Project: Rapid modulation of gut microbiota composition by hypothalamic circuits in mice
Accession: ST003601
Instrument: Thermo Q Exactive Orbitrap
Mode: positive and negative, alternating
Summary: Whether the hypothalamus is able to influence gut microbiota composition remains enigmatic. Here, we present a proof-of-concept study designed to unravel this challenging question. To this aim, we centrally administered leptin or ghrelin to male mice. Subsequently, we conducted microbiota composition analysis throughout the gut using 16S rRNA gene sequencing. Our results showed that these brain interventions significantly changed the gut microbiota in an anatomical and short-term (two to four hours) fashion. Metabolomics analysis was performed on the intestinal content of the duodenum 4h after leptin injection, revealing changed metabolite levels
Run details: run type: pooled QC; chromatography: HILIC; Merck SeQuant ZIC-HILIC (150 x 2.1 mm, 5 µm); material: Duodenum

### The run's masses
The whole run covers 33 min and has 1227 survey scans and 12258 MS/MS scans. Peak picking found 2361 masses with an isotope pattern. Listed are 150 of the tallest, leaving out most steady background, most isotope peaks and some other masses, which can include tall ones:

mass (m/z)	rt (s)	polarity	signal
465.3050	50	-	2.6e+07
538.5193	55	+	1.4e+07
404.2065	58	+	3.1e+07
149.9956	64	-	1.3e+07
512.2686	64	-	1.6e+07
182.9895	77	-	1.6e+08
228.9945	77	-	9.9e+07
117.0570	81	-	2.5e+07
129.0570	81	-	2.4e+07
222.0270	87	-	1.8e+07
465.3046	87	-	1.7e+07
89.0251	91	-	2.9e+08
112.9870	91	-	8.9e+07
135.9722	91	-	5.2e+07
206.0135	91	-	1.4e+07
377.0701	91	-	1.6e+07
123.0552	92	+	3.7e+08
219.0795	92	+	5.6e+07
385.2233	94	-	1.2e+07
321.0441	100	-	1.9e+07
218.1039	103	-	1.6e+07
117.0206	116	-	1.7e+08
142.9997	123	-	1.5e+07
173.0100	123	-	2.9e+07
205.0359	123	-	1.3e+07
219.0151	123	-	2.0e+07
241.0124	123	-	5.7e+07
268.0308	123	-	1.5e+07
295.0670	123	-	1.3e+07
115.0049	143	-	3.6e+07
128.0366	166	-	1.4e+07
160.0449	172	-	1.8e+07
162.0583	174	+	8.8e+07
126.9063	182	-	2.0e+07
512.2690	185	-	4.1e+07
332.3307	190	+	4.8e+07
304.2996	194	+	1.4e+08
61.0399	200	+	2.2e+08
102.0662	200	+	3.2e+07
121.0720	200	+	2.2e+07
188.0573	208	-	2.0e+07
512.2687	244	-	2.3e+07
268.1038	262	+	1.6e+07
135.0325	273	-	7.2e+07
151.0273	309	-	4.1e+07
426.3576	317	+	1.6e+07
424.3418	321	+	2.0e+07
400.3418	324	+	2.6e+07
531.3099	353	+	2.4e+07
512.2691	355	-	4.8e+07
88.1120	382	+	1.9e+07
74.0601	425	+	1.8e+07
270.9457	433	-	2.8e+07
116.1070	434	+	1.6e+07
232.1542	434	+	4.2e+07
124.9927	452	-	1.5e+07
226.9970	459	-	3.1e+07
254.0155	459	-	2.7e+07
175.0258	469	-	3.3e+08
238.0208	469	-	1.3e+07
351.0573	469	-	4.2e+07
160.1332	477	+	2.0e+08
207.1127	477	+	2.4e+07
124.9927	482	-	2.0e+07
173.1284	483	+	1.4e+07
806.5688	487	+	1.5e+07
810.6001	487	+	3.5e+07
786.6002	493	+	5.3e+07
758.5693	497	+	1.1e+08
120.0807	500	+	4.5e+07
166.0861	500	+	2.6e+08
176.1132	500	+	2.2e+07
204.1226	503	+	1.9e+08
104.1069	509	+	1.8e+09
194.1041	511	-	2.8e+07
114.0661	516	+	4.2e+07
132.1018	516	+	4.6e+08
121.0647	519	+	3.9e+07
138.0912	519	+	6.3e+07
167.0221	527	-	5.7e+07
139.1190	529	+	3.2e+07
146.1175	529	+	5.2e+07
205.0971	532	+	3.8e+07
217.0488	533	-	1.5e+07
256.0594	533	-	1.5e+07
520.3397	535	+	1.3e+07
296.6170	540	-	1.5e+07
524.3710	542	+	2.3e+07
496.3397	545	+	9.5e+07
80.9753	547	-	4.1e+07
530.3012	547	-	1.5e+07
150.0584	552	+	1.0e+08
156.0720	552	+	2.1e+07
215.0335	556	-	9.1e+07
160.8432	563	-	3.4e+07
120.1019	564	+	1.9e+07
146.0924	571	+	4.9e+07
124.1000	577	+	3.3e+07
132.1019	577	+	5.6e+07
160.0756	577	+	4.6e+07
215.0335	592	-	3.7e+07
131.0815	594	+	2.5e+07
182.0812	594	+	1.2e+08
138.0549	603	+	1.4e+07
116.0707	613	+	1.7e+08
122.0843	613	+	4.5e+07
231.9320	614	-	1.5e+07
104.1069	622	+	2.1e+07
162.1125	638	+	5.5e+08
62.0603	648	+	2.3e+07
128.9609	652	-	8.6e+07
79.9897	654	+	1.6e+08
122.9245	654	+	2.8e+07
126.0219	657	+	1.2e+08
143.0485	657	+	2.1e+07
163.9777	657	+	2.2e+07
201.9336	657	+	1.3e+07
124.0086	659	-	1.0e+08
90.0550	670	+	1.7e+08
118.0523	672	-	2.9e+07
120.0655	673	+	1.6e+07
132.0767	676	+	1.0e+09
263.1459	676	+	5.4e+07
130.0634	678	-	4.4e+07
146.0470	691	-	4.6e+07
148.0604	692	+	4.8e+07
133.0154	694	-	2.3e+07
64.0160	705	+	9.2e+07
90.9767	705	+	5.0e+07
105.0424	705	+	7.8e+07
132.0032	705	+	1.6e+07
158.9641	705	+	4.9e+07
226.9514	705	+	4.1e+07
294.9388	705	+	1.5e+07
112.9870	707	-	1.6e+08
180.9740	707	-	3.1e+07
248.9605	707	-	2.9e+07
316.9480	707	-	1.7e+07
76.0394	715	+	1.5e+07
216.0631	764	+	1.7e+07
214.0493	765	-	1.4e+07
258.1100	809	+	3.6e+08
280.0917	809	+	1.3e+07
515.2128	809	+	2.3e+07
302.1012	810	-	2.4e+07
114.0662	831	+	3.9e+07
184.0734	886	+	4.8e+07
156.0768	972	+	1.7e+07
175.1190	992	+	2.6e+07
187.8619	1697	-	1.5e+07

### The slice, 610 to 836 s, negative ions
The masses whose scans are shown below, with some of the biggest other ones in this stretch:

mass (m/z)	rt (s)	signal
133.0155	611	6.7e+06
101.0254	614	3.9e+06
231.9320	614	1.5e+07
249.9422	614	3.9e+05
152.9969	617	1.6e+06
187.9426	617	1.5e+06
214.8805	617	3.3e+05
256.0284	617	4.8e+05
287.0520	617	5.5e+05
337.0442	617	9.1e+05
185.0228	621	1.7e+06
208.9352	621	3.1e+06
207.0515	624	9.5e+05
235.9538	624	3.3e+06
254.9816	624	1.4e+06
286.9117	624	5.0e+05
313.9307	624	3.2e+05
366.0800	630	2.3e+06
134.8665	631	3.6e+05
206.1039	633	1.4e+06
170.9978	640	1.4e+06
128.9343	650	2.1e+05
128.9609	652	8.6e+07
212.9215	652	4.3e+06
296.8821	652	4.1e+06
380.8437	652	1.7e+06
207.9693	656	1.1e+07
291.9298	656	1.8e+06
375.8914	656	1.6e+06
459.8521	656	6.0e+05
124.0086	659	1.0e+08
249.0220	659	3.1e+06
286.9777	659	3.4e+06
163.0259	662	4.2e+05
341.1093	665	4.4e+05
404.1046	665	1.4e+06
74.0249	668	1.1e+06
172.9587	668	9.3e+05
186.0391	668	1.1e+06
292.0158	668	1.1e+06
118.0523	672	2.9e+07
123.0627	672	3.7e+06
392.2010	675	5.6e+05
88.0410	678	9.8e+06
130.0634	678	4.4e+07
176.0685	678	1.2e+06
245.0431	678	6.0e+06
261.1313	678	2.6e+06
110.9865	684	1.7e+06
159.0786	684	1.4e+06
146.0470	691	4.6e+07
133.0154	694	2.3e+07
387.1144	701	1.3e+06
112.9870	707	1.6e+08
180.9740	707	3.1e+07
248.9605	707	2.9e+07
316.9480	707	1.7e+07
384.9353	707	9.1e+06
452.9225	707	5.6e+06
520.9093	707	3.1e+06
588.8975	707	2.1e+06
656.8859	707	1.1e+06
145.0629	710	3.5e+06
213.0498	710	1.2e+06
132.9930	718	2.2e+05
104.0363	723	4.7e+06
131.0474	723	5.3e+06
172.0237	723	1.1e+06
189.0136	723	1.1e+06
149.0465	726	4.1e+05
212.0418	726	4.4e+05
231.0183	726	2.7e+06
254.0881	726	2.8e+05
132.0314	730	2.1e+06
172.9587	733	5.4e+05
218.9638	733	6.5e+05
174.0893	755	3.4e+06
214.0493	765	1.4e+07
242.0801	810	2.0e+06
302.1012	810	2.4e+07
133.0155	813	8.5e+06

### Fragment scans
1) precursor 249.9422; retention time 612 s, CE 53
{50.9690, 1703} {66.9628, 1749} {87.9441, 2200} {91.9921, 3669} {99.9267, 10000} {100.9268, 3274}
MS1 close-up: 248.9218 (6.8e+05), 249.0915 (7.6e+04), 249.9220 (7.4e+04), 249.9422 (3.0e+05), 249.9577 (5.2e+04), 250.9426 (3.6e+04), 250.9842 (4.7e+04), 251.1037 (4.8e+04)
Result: Likely inorganic or metal-containing ion. Confidence 0.80.

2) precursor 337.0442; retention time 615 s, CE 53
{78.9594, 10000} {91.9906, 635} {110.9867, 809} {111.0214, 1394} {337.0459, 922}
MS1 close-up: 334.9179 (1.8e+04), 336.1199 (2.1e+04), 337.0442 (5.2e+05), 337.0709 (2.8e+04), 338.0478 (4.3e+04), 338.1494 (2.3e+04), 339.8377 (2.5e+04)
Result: Likely formula C10H15N2O9P ([M-H]-, ion C10H14N2O9P-). Confidence 0.98. Class: Pyrimidine nucleotides.
Peaks: m/z 78.9594 O3P- | m/z 111.0214 C2H8O3P- | m/z 337.0459 C10H14N2O9P- precursor
Possible structures for C10H15N2O9P [M-H]- (probability): COP(=O)(O)OCC1OC(n2ccc(=O)[nH]c2=O)C(O)C1O: 0.48 | COP(=O)(O)OC1C(CO)OC(n2ccc(=O)[nH]c2=O)C1O: 0.03 | none of these: 0.49

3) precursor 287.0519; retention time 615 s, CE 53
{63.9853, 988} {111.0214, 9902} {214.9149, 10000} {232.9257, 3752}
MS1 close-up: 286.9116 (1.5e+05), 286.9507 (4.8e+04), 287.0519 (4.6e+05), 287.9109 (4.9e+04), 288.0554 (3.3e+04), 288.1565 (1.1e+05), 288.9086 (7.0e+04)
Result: Ion formula probably C10H11N2O8-. This spectrum alone may not be enough to confirm it. Some main peaks are unassigned, so the spectrum may be mixed.

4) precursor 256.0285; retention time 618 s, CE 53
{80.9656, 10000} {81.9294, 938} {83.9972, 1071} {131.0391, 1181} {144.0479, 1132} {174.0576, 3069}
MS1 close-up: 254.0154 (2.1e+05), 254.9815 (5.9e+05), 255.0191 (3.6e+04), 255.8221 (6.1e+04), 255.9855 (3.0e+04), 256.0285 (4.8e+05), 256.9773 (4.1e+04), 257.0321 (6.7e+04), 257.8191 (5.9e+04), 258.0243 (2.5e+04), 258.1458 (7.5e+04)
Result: Ion formula C10H10NO5S-; adduct and structure open. Confidence 0.99. Class: Indoles and derivatives.
Peaks: m/z 80.9656 HO3S-

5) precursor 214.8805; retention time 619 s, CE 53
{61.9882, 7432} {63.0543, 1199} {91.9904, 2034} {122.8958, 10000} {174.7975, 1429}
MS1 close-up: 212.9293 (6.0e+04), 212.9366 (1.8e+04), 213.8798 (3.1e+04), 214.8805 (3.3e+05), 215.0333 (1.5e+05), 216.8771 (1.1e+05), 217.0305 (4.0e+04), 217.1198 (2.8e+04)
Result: Likely inorganic or metal-containing ion. A better scan would help confirm this. Confidence 0.74.

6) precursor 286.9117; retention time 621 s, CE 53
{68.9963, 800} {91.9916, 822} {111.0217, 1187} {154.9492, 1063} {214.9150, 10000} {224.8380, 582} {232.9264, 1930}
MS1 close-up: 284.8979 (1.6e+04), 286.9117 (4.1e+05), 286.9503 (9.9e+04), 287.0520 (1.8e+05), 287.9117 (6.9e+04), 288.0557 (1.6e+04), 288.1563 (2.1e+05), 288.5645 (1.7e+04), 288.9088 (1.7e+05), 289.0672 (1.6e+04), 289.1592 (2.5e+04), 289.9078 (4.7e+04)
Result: Likely inorganic or metal-containing ion. Confidence 0.80.

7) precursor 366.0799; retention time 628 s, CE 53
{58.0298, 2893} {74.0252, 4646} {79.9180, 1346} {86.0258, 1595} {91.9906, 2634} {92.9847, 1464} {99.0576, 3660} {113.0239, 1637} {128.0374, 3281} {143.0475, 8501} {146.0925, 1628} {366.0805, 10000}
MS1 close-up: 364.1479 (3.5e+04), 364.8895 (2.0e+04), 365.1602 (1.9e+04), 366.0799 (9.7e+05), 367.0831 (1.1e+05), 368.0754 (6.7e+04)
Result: Fragments with one fitting formula: 74.0252 C2H4NO2-, 58.0298 C2H4NO-.

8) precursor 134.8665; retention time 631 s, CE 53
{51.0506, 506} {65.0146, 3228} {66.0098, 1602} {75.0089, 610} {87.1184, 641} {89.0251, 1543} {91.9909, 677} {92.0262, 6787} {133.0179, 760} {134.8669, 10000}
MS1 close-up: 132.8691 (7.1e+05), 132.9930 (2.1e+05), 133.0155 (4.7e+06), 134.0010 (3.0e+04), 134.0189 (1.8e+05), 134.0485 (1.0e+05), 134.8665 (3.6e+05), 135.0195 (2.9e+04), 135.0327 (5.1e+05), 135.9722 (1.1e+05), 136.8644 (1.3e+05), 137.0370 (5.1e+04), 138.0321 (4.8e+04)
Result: No confident match or formula. The spectrum may be mixed.

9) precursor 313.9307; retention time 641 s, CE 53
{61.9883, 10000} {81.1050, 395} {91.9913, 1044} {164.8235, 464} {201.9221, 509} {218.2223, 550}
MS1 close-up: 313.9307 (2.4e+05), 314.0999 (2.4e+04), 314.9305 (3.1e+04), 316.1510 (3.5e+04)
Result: Ranked ion formulas (unconfirmed): C8H6Cl2NO6S- 0.08.

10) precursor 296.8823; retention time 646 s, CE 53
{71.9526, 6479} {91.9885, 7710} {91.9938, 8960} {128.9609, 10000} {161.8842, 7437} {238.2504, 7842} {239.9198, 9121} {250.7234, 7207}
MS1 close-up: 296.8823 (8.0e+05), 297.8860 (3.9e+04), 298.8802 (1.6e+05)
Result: Likely inorganic or metal-containing ion. Confidence 0.65.

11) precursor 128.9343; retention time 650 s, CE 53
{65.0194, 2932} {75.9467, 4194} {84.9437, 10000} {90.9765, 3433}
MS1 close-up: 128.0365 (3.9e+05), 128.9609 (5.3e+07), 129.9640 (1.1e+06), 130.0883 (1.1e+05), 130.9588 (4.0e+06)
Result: Likely inorganic or metal-containing ion. Confidence 0.65. The spectrum may be mixed.

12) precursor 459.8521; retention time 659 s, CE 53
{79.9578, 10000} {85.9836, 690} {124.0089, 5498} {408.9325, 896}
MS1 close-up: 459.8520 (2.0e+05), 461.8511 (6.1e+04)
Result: Likely inorganic or metal-containing ion. Confidence 0.65.

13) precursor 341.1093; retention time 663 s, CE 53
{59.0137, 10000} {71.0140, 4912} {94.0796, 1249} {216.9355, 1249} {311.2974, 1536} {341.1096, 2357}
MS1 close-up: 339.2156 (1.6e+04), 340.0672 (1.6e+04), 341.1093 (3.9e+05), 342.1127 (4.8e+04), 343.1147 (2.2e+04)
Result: [M-H]- of C12H22O11; a weak lead is Trehalose, OCC1OC(OC2OC(CO)C(O)C(O)C2O)C(O)C(O)C1O or something close to it. Confidence 0.52.
Peaks: m/z 59.0137 C2H3O2- | m/z 71.0140 C3H3O2- | m/z 341.1096 C12H21O11- precursor
Possible structures for C12H22O11 [M-H]- (probability): Trehalose, OCC1OC(OC2OC(CO)C(O)C(O)C2O)C(O)C(O)C1O: 0.11 | none of these: 0.89

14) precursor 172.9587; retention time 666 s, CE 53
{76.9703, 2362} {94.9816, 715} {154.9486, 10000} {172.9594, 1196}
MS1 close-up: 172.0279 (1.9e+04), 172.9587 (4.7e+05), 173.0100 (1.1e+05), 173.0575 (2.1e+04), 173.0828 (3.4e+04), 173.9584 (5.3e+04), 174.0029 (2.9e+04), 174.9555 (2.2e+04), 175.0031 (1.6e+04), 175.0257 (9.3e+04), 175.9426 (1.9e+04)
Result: Likely inorganic or metal-containing ion. Confidence 0.80.

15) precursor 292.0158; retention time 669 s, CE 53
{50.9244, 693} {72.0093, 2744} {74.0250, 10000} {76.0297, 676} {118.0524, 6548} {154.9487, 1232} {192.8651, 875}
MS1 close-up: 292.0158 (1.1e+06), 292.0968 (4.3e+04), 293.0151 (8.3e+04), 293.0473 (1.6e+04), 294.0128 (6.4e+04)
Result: Fragments with one fitting formula: 74.0250 C2H4NO2-, 72.0093 C2H2NO2-.

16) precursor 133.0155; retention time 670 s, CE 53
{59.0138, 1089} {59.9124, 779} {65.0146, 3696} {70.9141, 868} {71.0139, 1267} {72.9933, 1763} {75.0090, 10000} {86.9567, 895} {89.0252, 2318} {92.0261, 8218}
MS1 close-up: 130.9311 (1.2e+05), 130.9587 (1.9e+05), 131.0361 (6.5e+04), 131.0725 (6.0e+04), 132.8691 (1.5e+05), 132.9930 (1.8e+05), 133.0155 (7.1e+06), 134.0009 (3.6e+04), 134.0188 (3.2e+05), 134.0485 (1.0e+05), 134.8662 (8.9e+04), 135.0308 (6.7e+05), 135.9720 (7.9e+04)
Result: Ion formula C4H5O5-; adduct and structure open. Confidence 0.90.
Peaks: m/z 59.0138 C2H3O2- loss of C2H2O3 | m/z 71.0139 C3H3O2- loss of CH2O3 | m/z 72.9933 C2HO3- loss of C2H4O2 | m/z 75.0090 C2H3O3- loss of C2H2O2 | m/z 89.0252 C3H5O3- loss of CO2

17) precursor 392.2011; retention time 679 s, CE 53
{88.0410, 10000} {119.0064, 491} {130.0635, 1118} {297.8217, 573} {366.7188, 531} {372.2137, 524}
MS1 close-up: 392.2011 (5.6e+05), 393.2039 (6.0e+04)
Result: Ranked ion formulas (unconfirmed): C20H30N3O3S- 0.32. Fragments with one fitting formula: 88.0410 C3H6NO2-.

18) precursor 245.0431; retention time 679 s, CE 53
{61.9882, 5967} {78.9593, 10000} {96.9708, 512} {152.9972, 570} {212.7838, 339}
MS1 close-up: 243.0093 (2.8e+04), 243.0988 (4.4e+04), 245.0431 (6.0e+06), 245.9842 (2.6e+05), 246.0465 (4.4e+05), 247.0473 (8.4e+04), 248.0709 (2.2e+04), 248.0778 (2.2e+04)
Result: Ion formula C6H14O8P-; adduct and structure open. Confidence 1.00.
Peaks: m/z 78.9593 O3P-

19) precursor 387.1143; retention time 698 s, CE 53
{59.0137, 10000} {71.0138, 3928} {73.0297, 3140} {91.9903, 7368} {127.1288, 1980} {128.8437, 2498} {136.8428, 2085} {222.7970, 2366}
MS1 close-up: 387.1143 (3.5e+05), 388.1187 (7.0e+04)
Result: Ion formula C13H23O13-; adduct and structure open. Confidence 0.94.
Peaks: m/z 59.0137 C2H3O2- | m/z 71.0138 C3H3O2- | m/z 73.0297 C3H5O2-

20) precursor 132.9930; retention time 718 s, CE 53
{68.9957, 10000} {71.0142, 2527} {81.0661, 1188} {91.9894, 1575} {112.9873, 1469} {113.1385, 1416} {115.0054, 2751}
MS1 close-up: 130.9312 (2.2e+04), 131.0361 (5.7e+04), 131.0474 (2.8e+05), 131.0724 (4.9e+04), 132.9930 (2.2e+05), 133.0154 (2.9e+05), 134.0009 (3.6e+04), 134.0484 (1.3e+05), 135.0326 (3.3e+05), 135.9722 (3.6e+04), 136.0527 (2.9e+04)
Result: Fragments with one fitting formula: 71.0142 C3H3O2-. The spectrum may be mixed.

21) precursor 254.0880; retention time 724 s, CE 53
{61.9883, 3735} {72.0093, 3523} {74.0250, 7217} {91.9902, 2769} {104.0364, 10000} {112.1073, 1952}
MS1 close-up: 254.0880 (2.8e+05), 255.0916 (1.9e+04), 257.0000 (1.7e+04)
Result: Ion formula probably C8H16NO8-. Confidence 0.58.
Peaks: m/z 72.0093 C2H2NO2- | m/z 74.0250 C2H4NO2- | m/z 104.0364 C3H6NO3-

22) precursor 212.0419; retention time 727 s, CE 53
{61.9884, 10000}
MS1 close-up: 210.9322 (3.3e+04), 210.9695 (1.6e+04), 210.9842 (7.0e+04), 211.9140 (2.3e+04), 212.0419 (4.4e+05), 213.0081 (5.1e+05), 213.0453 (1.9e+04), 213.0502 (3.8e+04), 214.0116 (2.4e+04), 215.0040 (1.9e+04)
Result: Ranked ion formulas (unconfirmed): C6H14NO3S2- 0.16.

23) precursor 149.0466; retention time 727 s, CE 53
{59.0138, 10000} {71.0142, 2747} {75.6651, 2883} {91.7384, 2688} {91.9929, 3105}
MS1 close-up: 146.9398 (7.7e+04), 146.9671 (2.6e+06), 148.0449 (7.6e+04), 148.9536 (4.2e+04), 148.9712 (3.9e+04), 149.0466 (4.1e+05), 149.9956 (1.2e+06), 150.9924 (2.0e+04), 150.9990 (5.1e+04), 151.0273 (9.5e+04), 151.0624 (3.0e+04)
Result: Likely formula C5H10O5 ([M-H]-, ion C5H9O5-). Confidence 0.70.
Peaks: m/z 59.0138 C2H3O2- loss of C3H6O3 | m/z 71.0142 C3H3O2- loss of C2H6O3

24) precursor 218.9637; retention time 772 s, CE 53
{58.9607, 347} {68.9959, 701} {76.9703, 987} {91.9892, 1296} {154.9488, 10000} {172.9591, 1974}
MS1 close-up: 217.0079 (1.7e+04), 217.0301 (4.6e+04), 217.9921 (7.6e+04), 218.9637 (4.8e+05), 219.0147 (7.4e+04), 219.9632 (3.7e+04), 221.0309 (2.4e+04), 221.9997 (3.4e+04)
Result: Ion formula probably C3H7O7S2-. Confidence 0.79.
Peaks: m/z 76.9703 CHO2S- | m/z 154.9488 C2H3O4S2- loss of CH2O2 + H2O | m/z 172.9591 C2H5O5S2- loss of CH2O2

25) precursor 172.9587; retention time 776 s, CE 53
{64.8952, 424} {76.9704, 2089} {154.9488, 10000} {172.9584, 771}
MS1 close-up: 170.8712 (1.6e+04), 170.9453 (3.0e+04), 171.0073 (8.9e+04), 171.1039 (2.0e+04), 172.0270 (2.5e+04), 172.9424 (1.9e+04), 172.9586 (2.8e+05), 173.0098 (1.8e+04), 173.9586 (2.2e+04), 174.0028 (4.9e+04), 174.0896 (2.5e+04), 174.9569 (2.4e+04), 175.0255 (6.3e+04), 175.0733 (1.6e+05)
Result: Ion formula probably C2H5O5S2-. Another ion of the same compound would help confirm this. Confidence 0.65.
Peaks: m/z 76.9704 CHO2S- loss of CH4O3S | m/z 154.9488 C2H3O4S2- loss of H2O | m/z 172.9584 C2H5O5S2- precursor

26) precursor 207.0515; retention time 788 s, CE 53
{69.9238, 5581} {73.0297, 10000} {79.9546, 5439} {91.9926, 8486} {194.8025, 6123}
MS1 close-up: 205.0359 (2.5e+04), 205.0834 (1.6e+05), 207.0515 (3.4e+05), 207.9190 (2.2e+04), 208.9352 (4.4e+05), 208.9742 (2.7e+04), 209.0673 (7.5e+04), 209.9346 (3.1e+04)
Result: Ion formula probably C7H11O7-. A better scan would help confirm this. Some main peaks are unassigned, so the spectrum may be mixed.

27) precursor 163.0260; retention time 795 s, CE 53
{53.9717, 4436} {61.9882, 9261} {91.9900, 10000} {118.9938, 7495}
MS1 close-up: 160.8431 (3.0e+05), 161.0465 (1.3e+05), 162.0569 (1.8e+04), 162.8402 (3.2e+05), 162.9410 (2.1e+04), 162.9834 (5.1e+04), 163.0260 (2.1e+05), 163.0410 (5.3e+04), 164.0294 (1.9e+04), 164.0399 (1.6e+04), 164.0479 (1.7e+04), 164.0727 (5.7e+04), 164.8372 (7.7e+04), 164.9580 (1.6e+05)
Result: Ion formula probably C6H3N4O2-. Some main peaks are unassigned, so the spectrum may be mixed. The spectrum may be mixed.

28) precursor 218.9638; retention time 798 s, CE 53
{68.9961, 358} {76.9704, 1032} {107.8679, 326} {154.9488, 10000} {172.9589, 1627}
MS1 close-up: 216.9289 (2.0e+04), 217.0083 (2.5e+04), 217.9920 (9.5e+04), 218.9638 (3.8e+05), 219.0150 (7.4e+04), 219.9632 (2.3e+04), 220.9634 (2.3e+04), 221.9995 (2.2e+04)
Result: Mass differences fit CH2O2 to 172.9589, CH2O2 + H2O to 154.9488.

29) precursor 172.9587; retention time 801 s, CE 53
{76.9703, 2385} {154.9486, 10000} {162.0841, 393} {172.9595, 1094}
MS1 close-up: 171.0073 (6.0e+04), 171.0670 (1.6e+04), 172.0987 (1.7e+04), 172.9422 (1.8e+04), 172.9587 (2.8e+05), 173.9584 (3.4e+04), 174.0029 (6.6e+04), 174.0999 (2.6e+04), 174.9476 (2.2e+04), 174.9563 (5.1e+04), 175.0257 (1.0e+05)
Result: Ion formula probably C2H5O5S2-. Confidence 0.68.
Peaks: m/z 76.9703 CHO2S- loss of CH4O3S | m/z 154.9486 C2H3O4S2- loss of H2O | m/z 172.9595 C2H5O5S2- precursor

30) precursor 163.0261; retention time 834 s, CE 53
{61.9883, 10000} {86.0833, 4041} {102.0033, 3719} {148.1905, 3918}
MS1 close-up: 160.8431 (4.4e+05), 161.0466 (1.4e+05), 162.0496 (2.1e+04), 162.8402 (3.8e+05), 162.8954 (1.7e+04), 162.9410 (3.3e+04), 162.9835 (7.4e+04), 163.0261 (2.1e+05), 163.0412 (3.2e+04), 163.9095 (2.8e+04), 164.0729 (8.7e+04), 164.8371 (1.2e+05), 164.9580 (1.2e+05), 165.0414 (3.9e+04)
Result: Ion formula probably C6H3N4O2-. Some main peaks are unassigned, so the spectrum may be mixed. The spectrum may be mixed.

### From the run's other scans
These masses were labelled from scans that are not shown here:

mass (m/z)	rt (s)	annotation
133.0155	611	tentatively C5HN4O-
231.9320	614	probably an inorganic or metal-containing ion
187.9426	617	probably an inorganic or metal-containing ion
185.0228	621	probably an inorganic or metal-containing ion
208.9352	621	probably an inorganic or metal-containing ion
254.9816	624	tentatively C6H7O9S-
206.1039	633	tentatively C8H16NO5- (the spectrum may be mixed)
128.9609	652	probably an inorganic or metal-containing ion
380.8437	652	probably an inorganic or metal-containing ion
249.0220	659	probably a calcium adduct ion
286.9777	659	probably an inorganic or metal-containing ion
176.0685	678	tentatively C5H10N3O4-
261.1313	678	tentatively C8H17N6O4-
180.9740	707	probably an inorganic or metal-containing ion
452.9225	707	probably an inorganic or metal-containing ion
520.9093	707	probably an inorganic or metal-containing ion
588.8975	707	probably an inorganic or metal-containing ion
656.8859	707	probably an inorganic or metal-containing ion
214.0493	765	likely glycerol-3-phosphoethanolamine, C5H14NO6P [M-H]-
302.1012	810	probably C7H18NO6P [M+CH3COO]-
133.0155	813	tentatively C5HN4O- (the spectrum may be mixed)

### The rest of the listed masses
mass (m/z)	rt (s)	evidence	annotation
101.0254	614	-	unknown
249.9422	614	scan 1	probably an inorganic or metal-containing ion
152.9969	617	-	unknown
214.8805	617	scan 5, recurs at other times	probably an inorganic or metal-containing ion (perhaps background, or a peak's tail)
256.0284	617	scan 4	C10H10NO5S-
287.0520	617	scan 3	tentatively C10H11N2O8- (the spectrum may be mixed)
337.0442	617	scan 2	probably C10H15N2O9P [M-H]-
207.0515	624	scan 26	tentatively C7H11O7- (the spectrum may be mixed)
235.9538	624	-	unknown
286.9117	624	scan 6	probably an inorganic or metal-containing ion
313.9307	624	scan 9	unknown
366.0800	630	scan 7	unknown
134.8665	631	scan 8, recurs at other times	unknown (perhaps background, or a peak's tail)
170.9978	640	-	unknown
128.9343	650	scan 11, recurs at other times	probably an inorganic or metal-containing ion (perhaps background, or a peak's tail)
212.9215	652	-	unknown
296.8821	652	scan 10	probably an inorganic or metal-containing ion
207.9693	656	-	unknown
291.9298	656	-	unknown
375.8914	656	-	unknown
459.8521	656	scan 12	probably an inorganic or metal-containing ion
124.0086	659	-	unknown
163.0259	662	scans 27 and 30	tentatively C6H3N4O2- (the spectrum may be mixed)
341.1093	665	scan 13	tentatively Trehalose or an isomer, C12H22O11 [M-H]-
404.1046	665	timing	probably [M+NO3]- of the molecule that gives 341.1093 (tentatively Trehalose or an isomer)
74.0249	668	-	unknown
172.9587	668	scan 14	probably an inorganic or metal-containing ion
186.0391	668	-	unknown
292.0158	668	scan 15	unknown
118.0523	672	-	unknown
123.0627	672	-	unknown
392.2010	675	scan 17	unknown
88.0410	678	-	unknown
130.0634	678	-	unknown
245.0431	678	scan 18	C6H14O8P-
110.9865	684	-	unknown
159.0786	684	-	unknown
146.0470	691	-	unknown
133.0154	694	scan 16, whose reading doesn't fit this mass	unknown
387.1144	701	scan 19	C13H23O13-
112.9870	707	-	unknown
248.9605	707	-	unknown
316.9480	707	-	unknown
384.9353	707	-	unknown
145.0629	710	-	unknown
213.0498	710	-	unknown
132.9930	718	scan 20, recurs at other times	unknown (perhaps background, or a peak's tail)
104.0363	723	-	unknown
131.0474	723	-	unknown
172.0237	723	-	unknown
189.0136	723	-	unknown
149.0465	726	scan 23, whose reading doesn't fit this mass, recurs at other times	unknown (perhaps background, or a peak's tail)
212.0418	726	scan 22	unknown
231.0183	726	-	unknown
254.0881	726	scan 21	tentatively C8H16NO8-
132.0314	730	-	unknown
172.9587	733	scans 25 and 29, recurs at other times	tentatively C2H5O5S2- (perhaps background, or a peak's tail)
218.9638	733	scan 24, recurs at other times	tentatively C3H7O7S2- (perhaps background, or a peak's tail)
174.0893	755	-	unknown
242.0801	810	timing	probably [M-H]- of the molecule that gives 302.1012 (C7H18NO6P)

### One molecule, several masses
- At 665 s, 2 masses probably come from one molecule, tentatively Trehalose or an isomer (C12H22O11): 341.1093 [M-H]- and 404.1046 [M+NO3]-.
- At 810 s, 2 masses probably come from one molecule, C7H18NO6P: 302.1012 [M+CH3COO]- and 242.0801 [M-H]-.